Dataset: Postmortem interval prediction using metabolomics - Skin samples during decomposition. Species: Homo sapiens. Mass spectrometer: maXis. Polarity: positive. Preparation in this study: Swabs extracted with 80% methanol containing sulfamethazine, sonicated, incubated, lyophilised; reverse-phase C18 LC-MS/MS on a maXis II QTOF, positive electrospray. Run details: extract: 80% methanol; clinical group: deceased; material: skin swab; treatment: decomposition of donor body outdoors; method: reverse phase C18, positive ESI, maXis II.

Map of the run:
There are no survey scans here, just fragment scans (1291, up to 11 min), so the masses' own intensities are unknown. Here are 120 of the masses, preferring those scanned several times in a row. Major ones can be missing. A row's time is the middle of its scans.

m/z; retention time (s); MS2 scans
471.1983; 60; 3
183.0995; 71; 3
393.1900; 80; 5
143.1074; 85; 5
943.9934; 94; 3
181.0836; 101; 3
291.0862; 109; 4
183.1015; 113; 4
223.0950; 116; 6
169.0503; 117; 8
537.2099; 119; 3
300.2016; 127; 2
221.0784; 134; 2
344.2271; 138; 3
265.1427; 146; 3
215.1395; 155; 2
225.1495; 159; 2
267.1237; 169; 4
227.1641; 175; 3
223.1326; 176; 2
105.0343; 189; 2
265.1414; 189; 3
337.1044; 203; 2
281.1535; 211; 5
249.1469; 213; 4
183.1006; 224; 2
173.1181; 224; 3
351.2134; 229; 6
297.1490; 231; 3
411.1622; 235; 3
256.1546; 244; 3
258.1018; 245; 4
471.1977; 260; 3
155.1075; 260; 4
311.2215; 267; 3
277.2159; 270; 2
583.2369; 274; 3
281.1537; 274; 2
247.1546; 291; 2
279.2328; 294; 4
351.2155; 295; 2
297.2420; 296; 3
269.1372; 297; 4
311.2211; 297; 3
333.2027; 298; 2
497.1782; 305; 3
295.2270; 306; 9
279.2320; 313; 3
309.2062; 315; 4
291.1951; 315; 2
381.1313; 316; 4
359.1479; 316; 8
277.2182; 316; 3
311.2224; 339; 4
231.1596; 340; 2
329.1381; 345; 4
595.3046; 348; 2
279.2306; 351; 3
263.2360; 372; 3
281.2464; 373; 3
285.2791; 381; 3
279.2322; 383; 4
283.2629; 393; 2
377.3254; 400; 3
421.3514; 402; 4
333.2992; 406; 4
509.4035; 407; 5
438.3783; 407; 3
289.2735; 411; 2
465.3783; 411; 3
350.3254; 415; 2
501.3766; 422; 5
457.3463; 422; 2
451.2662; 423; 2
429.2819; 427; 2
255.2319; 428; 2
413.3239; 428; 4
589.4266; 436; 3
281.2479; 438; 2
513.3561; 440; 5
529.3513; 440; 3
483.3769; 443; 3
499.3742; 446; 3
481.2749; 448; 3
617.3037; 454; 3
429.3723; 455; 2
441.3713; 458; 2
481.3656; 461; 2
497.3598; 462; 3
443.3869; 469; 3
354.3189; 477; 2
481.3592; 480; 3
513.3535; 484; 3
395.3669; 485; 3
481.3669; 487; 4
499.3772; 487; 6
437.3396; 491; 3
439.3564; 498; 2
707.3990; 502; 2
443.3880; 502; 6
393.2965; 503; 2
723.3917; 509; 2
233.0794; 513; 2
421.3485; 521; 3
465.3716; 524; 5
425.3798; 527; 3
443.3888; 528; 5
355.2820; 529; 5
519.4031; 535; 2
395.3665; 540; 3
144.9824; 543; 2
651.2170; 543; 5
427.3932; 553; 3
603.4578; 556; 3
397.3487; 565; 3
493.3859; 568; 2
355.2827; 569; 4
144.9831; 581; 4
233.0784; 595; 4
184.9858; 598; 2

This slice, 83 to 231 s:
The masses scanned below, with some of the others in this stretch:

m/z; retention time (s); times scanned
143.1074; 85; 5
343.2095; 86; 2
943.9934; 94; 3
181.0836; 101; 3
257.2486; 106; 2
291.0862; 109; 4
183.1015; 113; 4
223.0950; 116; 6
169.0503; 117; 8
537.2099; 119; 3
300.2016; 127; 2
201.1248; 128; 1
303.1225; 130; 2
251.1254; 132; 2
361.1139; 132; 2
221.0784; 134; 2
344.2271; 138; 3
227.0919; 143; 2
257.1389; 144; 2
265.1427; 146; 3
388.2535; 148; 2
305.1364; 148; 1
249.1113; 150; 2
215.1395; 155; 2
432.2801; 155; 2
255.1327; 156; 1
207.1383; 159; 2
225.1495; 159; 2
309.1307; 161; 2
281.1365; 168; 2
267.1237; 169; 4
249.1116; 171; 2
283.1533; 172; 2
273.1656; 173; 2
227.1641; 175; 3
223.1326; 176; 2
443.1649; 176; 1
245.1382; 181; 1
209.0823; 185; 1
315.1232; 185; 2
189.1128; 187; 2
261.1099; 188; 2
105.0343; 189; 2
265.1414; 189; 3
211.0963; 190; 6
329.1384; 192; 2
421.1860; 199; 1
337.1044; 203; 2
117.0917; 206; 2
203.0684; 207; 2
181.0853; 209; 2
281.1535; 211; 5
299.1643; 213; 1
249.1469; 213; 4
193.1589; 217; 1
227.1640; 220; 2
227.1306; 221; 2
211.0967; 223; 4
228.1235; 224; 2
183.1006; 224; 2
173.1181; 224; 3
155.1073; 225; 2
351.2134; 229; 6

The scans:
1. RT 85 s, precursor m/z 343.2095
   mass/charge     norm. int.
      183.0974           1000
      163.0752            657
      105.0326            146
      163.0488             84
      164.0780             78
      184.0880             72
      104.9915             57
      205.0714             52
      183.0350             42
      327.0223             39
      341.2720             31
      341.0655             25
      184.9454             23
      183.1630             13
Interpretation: Ion formula C16H32NaO6+; adduct and structure open.
Annotated peaks: m/z 183.0974 C8H16NaO3+ loss of C8H16O3; m/z 163.0752 C10H11O2+

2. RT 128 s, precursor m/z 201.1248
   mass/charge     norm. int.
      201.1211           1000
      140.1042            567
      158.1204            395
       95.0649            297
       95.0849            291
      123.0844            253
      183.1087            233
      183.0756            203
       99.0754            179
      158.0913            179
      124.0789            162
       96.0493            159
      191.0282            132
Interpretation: Best ion formula, uncertain: C9H17N2O3+. A better scan would help confirm this. Much of the strong signal is not assigned to this ion.

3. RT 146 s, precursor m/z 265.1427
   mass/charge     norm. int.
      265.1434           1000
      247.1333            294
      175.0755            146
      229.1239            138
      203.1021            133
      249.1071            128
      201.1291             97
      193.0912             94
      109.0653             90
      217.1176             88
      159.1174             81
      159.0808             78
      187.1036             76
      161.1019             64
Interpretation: Ion formula C15H21O4+; adduct and structure open.
Annotated peaks: m/z 265.1434 precursor; m/z 247.1333 C15H19O3+ loss of H2O; m/z 229.1239 C15H17O2+ loss of 2 H2O; m/z 201.1291 C14H17O+ loss of CH2O2 + H2O; m/z 175.0755 C11H11O2+ loss of C4H10O2; m/z 159.1174 C12H15+ loss of C3H6O4; m/z 159.0808 C11H11O+ loss of C4H10O3; m/z 109.0653 C7H9O+ loss of C8H12O3
Chance of each structure: Coronopilin, C=C1C(=O)OC2C1CCC(C)C1(O)CCC(=O)C21C as [M+H]+ 13%; Hymenoxon, C=C1C(=O)OC2CC(C)C3CC(O)OC(O)C3(C)CC12 as [M+H-H2O]+ 6%; other 81%

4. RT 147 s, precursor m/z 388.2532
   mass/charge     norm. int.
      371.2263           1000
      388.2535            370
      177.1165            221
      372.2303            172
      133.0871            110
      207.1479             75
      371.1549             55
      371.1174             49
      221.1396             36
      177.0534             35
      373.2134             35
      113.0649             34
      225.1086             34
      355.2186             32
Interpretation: Ion formula C16H38NO9+; adduct and structure open. Class: Organooxygen compounds.
Annotated peaks: m/z 388.2535 precursor; m/z 371.2263 C16H35O9+ loss of NH3; m/z 133.0871 C6H13O3+

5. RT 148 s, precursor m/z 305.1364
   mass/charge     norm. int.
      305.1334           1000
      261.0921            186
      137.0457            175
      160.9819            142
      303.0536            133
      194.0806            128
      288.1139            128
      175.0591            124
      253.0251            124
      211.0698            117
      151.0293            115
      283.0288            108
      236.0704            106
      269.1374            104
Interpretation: Best ion formula, uncertain: C15H22NaO5+. This ion alone may not settle the call.

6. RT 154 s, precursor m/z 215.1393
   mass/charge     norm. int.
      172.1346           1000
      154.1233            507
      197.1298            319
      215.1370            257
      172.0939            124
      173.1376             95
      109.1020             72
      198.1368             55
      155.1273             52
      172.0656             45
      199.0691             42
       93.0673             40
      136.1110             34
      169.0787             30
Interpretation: Ion C10H19N2O3+, likely [M+H]+ of C10H18N2O3; structure open.
Annotated peaks: m/z 215.1370 precursor; m/z 197.1298 C10H17N2O2+ loss of H2O; m/z 172.1346 C9H18NO2+ loss of HNCO; m/z 154.1233 C9H16NO+ loss of CH3NO2; m/z 109.1020 C8H13+ loss of C2H6N2O3; m/z 93.0673 C2H9N2O2+ loss of C8H10O
Chance of each structure for C10H18N2O3 [M+H]+: Dethiobiotin, CC1NC(=O)NC1CCCCCC(=O)O 38%; 2-[1-[(carbamoylamino)methyl]cyclohexyl]acetic acid, NC(=O)NCC1(CC(=O)O)CCCCC1 16%; other 46%

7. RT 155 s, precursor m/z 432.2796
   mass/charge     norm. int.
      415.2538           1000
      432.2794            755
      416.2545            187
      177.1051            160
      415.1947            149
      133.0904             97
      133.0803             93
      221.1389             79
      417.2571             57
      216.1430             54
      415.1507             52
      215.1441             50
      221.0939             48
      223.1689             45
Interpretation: Ion formula C18H42NO10+; adduct and structure open. This ion alone may not settle the call.
Annotated peaks: m/z 432.2794 precursor; m/z 415.2538 C18H39O10+ loss of NH3; m/z 223.1689 C14H23O2+; m/z 221.1389 C10H21O5+; m/z 215.1441 C15H19O+

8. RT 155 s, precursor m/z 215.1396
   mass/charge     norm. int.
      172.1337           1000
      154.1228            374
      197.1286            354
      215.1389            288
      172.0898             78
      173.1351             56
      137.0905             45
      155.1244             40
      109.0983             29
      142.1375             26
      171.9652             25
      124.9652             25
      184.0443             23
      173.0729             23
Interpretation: Ion C10H19N2O3+, likely [M+H]+ of C10H18N2O3; structure open.
Annotated peaks: m/z 215.1389 precursor; m/z 197.1286 C10H17N2O2+ loss of H2O; m/z 172.1337 C9H18NO2+ loss of HNCO; m/z 154.1228 C9H16NO+ loss of CH3NO2; m/z 137.0905 C4H13N2O3+ loss of C6H6
Chance of each structure for C10H18N2O3 [M+H]+: Dethiobiotin, CC1NC(=O)NC1CCCCCC(=O)O 38%; 2-[1-[(carbamoylamino)methyl]cyclohexyl]acetic acid, NC(=O)NCC1(CC(=O)O)CCCCC1 16%; other 46%

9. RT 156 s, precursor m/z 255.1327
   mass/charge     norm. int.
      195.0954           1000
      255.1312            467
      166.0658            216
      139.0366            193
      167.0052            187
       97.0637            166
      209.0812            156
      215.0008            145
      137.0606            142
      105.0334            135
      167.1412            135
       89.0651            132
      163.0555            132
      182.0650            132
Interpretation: Formula: undetermined. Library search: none.

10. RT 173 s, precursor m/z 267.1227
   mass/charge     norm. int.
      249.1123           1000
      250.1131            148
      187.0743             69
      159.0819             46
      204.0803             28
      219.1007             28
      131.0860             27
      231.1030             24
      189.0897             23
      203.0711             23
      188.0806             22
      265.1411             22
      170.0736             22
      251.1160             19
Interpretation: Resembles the [M+H]+ spectrum of Citrinin (CC1=c2c(C)c(O)c(C(=O)O)c(O)c2=COC1C, m/z 251.0914); the precursor differs by +CH4. Ion C14H19O5+, neutral C14H18O5. Treat the relationship as a lead only.
Annotated peaks: m/z 249.1123 C14H17O4+ loss of H2O; m/z 231.1030 C14H15O3+ loss of 2 H2O; m/z 219.1007 C13H15O3+ loss of CH4O2; m/z 203.0711 C12H11O3+; m/z 189.0897 C12H13O2+ loss of C2H6O3; m/z 187.0743 C12H11O2+; m/z 159.0819 C11H11O+ loss of C3H8O4; m/z 131.0860 C10H11+ loss of C4H8O5

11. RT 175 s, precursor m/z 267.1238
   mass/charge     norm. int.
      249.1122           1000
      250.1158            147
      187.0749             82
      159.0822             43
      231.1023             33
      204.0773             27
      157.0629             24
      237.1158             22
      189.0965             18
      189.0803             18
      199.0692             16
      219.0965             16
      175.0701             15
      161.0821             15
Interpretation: Ion C14H19O5+, likely [M+H]+ of C14H18O5; structure open.
Annotated peaks: m/z 249.1122 C14H17O4+ loss of H2O; m/z 187.0749 C12H11O2+; m/z 159.0822 C11H11O+ loss of C3H8O4

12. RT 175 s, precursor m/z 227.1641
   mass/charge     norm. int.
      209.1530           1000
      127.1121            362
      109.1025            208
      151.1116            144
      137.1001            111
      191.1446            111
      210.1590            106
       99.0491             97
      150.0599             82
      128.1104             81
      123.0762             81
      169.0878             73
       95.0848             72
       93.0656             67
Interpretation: Ion formula C13H23O3+; adduct and structure open.
Annotated peaks: m/z 209.1530 C13H21O2+ loss of H2O; m/z 191.1446 C13H19O+ loss of 2 H2O; m/z 169.0878 C9H13O3+ loss of C4H10; m/z 151.1116 C10H15O+ loss of C3H8O2; m/z 127.1121 C8H15O+ loss of C5H8O2; m/z 109.1025 C8H13+ loss of C5H10O3; m/z 95.0848 C7H11+ loss of C6H12O3

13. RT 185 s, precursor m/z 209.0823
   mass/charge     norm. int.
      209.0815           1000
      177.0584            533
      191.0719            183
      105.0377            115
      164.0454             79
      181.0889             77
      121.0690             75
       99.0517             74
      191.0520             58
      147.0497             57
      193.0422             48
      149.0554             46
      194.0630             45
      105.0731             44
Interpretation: Best ion formula, uncertain: C11H13O4+.

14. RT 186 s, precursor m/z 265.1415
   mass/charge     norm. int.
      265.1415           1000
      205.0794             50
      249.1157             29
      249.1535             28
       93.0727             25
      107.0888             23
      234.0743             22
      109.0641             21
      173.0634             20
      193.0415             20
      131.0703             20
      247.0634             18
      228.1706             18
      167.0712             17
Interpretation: Best ion formula, uncertain: C15H21O4+. A better scan would help confirm this.

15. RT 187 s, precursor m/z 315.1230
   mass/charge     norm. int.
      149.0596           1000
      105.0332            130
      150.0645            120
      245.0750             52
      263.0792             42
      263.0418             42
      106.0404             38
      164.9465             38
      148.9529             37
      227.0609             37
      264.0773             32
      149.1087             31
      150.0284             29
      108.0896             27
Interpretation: Likely Diethylene glycol dibenzoate, O=C(OCCOCCOC(=O)c1ccccc1)c1ccccc1 (C18H18O5, [M+H]+).
Annotated peaks: m/z 149.0596 C9H9O2+ (*CCOC(=O)c1ccccc1); m/z 105.0332 C7H5O+ benzoyl
Chance of each structure for C18H18O5 [M+H]+: Diethylene glycol dibenzoate, O=C(OCCOCCOC(=O)c1ccccc1)c1ccccc1 84%; other 16%

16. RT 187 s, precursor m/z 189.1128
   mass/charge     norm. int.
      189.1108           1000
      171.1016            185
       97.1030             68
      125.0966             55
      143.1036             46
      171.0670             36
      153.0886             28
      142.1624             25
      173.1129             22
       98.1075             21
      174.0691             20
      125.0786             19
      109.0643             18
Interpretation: Best ion formula, uncertain: C9H17O4+.
Annotated peaks: m/z 189.1108 precursor; m/z 171.1016 C9H15O3+ loss of H2O; m/z 125.0966 C8H13O+ loss of CH2O2 + H2O; m/z 109.0643 C7H9O+; m/z 97.1030 C7H13+ loss of C2H4O4
Chance of each structure for C9H16O4 [M+H]+: Azelaic acid, O=C(O)CCCCCCCC(=O)O 36%; other 64%

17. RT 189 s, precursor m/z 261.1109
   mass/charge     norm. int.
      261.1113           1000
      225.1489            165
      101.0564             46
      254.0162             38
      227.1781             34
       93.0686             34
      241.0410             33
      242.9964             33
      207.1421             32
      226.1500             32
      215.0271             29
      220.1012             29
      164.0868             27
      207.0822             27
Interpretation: Best ion formula, uncertain: C13H18NaO4+. This ion alone may not settle the call.

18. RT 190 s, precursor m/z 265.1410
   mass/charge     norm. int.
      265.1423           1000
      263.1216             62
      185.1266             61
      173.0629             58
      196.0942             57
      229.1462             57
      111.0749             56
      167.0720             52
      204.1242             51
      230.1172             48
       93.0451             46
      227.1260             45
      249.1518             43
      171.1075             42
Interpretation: Best ion formula, uncertain: C15H21O4+. A better scan would help confirm this.

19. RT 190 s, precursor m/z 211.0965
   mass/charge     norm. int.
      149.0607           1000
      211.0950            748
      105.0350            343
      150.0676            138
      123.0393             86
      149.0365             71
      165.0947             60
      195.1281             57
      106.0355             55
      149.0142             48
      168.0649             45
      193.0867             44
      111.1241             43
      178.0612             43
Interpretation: Likely 2-(2-Hydroxyethoxy)ethyl benzoate, O=C(OCCOCCO)c1ccccc1 (C11H14O4, [M+H]+). Class: Benzene and substituted derivatives.
Annotated peaks: m/z 211.0950 precursor; m/z 193.0867 C11H13O3+ loss of H2O; m/z 149.0607 C9H9O2+ (*CCOC(=O)c1ccccc1); m/z 105.0350 C7H5O+ benzoyl
Chance of each structure for C11H14O4 [M+H]+: 2-(2-Hydroxyethoxy)ethyl benzoate, O=C(OCCOCCO)c1ccccc1 73%; other 27%

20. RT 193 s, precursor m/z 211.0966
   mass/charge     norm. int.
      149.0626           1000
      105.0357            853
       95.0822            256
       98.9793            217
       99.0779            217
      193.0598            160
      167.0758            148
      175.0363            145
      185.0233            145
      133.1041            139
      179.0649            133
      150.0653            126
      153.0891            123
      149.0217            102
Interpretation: Ion formula C11H15O4+; adduct and structure open. A better scan would help confirm this. Much of the strong signal is not assigned to this ion.

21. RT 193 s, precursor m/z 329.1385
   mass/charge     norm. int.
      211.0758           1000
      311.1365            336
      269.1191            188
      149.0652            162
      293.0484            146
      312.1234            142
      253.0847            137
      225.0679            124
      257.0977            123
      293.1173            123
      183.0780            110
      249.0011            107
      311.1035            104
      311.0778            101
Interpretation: Best ion formula, uncertain: C19H21O5+.
Annotated peaks: m/z 293.1173 C19H17O3+ loss of 2 H2O; m/z 269.1191 C17H17O3+ loss of C2H4O2; m/z 257.0977 C19H13O+; m/z 253.0847 C16H13O3+ loss of C3H8O2; m/z 211.0758 C14H11O2+ loss of C5H10O3
Chance of each structure for C19H20O5 [M+H]+: CC(=O)OC1C=CCC2C(=O)c3cccc4c3C(OC(C)(C)O4)C12 18%; other 82%

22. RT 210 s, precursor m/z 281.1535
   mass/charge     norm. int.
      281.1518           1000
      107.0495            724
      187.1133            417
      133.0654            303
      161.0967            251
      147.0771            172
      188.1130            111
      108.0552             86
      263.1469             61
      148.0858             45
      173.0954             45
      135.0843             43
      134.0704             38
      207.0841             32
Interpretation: Ion formula C19H21O2+; adduct and structure open.
Annotated peaks: m/z 281.1518 precursor; m/z 187.1133 C13H15O+ loss of C6H6O; m/z 173.0954 C12H13O+ loss of C7H8O; m/z 161.0967 C11H13O+ loss of C8H8O; m/z 133.0654 C9H9O+ loss of C10H12O; m/z 107.0495 C7H7O+ loss of C12H14O

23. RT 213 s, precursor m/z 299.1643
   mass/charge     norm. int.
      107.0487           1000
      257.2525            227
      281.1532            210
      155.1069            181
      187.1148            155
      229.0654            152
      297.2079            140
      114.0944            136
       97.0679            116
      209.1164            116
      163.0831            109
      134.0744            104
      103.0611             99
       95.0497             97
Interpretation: Ion formula C19H23O3+; adduct and structure open.
Annotated peaks: m/z 281.1532 C19H21O2+ loss of H2O; m/z 209.1164 C12H17O3+ loss of C7H6; m/z 155.1069 C9H15O2+ loss of C10H8O; m/z 107.0487 C7H7O+ loss of C12H16O2; m/z 95.0497 C6H7O+

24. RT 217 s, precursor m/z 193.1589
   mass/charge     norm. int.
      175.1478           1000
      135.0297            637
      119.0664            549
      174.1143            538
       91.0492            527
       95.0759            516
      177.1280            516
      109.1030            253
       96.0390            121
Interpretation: Precursor loses H2O to 175.1478. Small ions: 109.1030 C8H13+. Formula: undetermined. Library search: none.

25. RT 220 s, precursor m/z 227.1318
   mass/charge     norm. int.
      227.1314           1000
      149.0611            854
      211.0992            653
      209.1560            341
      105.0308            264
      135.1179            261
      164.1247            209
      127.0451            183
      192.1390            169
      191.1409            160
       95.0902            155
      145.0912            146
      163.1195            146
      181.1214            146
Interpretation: Precursor loses C5H8O4 to 95.0902. Small ions: 135.1179 C10H15+. Formula: undetermined. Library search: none.

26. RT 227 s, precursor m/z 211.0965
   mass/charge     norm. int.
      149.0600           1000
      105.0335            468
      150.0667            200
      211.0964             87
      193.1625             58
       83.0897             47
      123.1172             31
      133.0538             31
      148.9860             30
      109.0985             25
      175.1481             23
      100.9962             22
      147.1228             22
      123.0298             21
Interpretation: Likely 2-(2-Hydroxyethoxy)ethyl benzoate, O=C(OCCOCCO)c1ccccc1 (C11H14O4, [M+H]+).
Annotated peaks: m/z 211.0964 precursor; m/z 149.0600 C9H9O2+ (*CCOC(=O)c1ccccc1); m/z 105.0335 C7H5O+ benzoyl
Chance of each structure for C11H14O4 [M+H]+: 2-(2-Hydroxyethoxy)ethyl benzoate, O=C(OCCOCCO)c1ccccc1 74%; other 26%

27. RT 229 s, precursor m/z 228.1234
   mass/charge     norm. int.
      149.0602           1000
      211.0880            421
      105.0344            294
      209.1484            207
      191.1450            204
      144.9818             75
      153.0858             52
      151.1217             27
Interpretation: Ion formula C11H18NO4+; adduct and structure open. This ion alone may not settle the call.
Annotated peaks: m/z 149.0602 C9H9O2+; m/z 105.0344 C7H5O+

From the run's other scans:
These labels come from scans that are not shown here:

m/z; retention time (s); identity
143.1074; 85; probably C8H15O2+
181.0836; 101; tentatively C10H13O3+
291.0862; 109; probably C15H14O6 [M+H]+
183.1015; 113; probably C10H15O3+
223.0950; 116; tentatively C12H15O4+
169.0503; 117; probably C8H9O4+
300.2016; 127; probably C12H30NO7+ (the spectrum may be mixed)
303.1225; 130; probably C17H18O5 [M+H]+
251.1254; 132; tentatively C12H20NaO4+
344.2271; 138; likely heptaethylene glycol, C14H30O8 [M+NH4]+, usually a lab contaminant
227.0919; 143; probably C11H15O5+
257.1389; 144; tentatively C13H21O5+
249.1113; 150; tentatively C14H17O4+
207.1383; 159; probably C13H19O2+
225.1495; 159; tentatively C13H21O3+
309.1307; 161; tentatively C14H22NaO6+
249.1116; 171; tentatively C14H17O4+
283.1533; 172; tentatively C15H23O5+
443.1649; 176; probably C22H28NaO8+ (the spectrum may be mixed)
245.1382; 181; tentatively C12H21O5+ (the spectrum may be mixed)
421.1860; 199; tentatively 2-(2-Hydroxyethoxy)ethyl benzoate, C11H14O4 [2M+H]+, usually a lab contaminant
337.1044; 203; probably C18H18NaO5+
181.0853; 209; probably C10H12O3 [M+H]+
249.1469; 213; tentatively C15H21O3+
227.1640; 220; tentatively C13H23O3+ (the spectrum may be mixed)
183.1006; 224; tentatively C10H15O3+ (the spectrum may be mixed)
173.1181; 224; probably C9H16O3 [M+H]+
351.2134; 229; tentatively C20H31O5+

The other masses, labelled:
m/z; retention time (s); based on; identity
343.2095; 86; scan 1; C16H32NaO6+
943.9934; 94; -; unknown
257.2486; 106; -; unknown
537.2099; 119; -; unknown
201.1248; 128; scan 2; tentatively C9H17N2O3+ (the spectrum may be mixed)
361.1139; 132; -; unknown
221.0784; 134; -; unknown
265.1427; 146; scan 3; C15H21O4+
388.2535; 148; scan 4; C16H38NO9+
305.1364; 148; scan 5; tentatively C15H22NaO5+
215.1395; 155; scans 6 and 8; probably C10H18N2O3 [M+H]+
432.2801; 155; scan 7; probably C18H42NO10+
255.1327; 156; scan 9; unknown
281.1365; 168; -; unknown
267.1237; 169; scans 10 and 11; probably C14H18O5 [M+H]+
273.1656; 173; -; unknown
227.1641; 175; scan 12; C13H23O3+
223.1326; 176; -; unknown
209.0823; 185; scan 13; tentatively C11H13O4+
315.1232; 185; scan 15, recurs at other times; likely Diethylene glycol dibenzoate, C18H18O5 [M+H]+, usually a lab contaminant (perhaps background, or a peak's tail)
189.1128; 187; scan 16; tentatively C9H17O4+
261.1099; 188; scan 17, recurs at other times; tentatively C13H18NaO4+ (perhaps background, or a peak's tail)
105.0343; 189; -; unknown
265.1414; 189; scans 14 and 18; tentatively C15H21O4+
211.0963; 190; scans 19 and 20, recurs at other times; likely 2-(2-Hydroxyethoxy)ethyl benzoate, C11H14O4 [M+H]+, usually a lab contaminant (perhaps background, or a peak's tail)
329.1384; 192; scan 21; tentatively C19H21O5+
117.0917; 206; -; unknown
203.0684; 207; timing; probably [M+Na]+ of the molecule that gives 181.0853 (C10H12O3)
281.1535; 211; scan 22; C19H21O2+
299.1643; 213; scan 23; C19H23O3+
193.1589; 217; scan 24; unknown
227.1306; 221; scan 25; unknown
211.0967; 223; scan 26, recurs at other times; likely 2-(2-Hydroxyethoxy)ethyl benzoate, C11H14O4 [M+H]+, usually a lab contaminant (perhaps background, or a peak's tail)
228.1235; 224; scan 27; probably C11H18NO4+
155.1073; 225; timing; probably [M+H-H2O]+ of the molecule that gives 173.1181 (C9H16O3)

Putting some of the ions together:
- At 209 s, 2 masses probably come from one molecule, C10H12O3: 181.0853 [M+H]+ and 203.0684 [M+Na]+.
- At 224 s, 2 masses probably come from one molecule, C9H16O3: 173.1181 [M+H]+ and 155.1073 [M+H-H2O]+.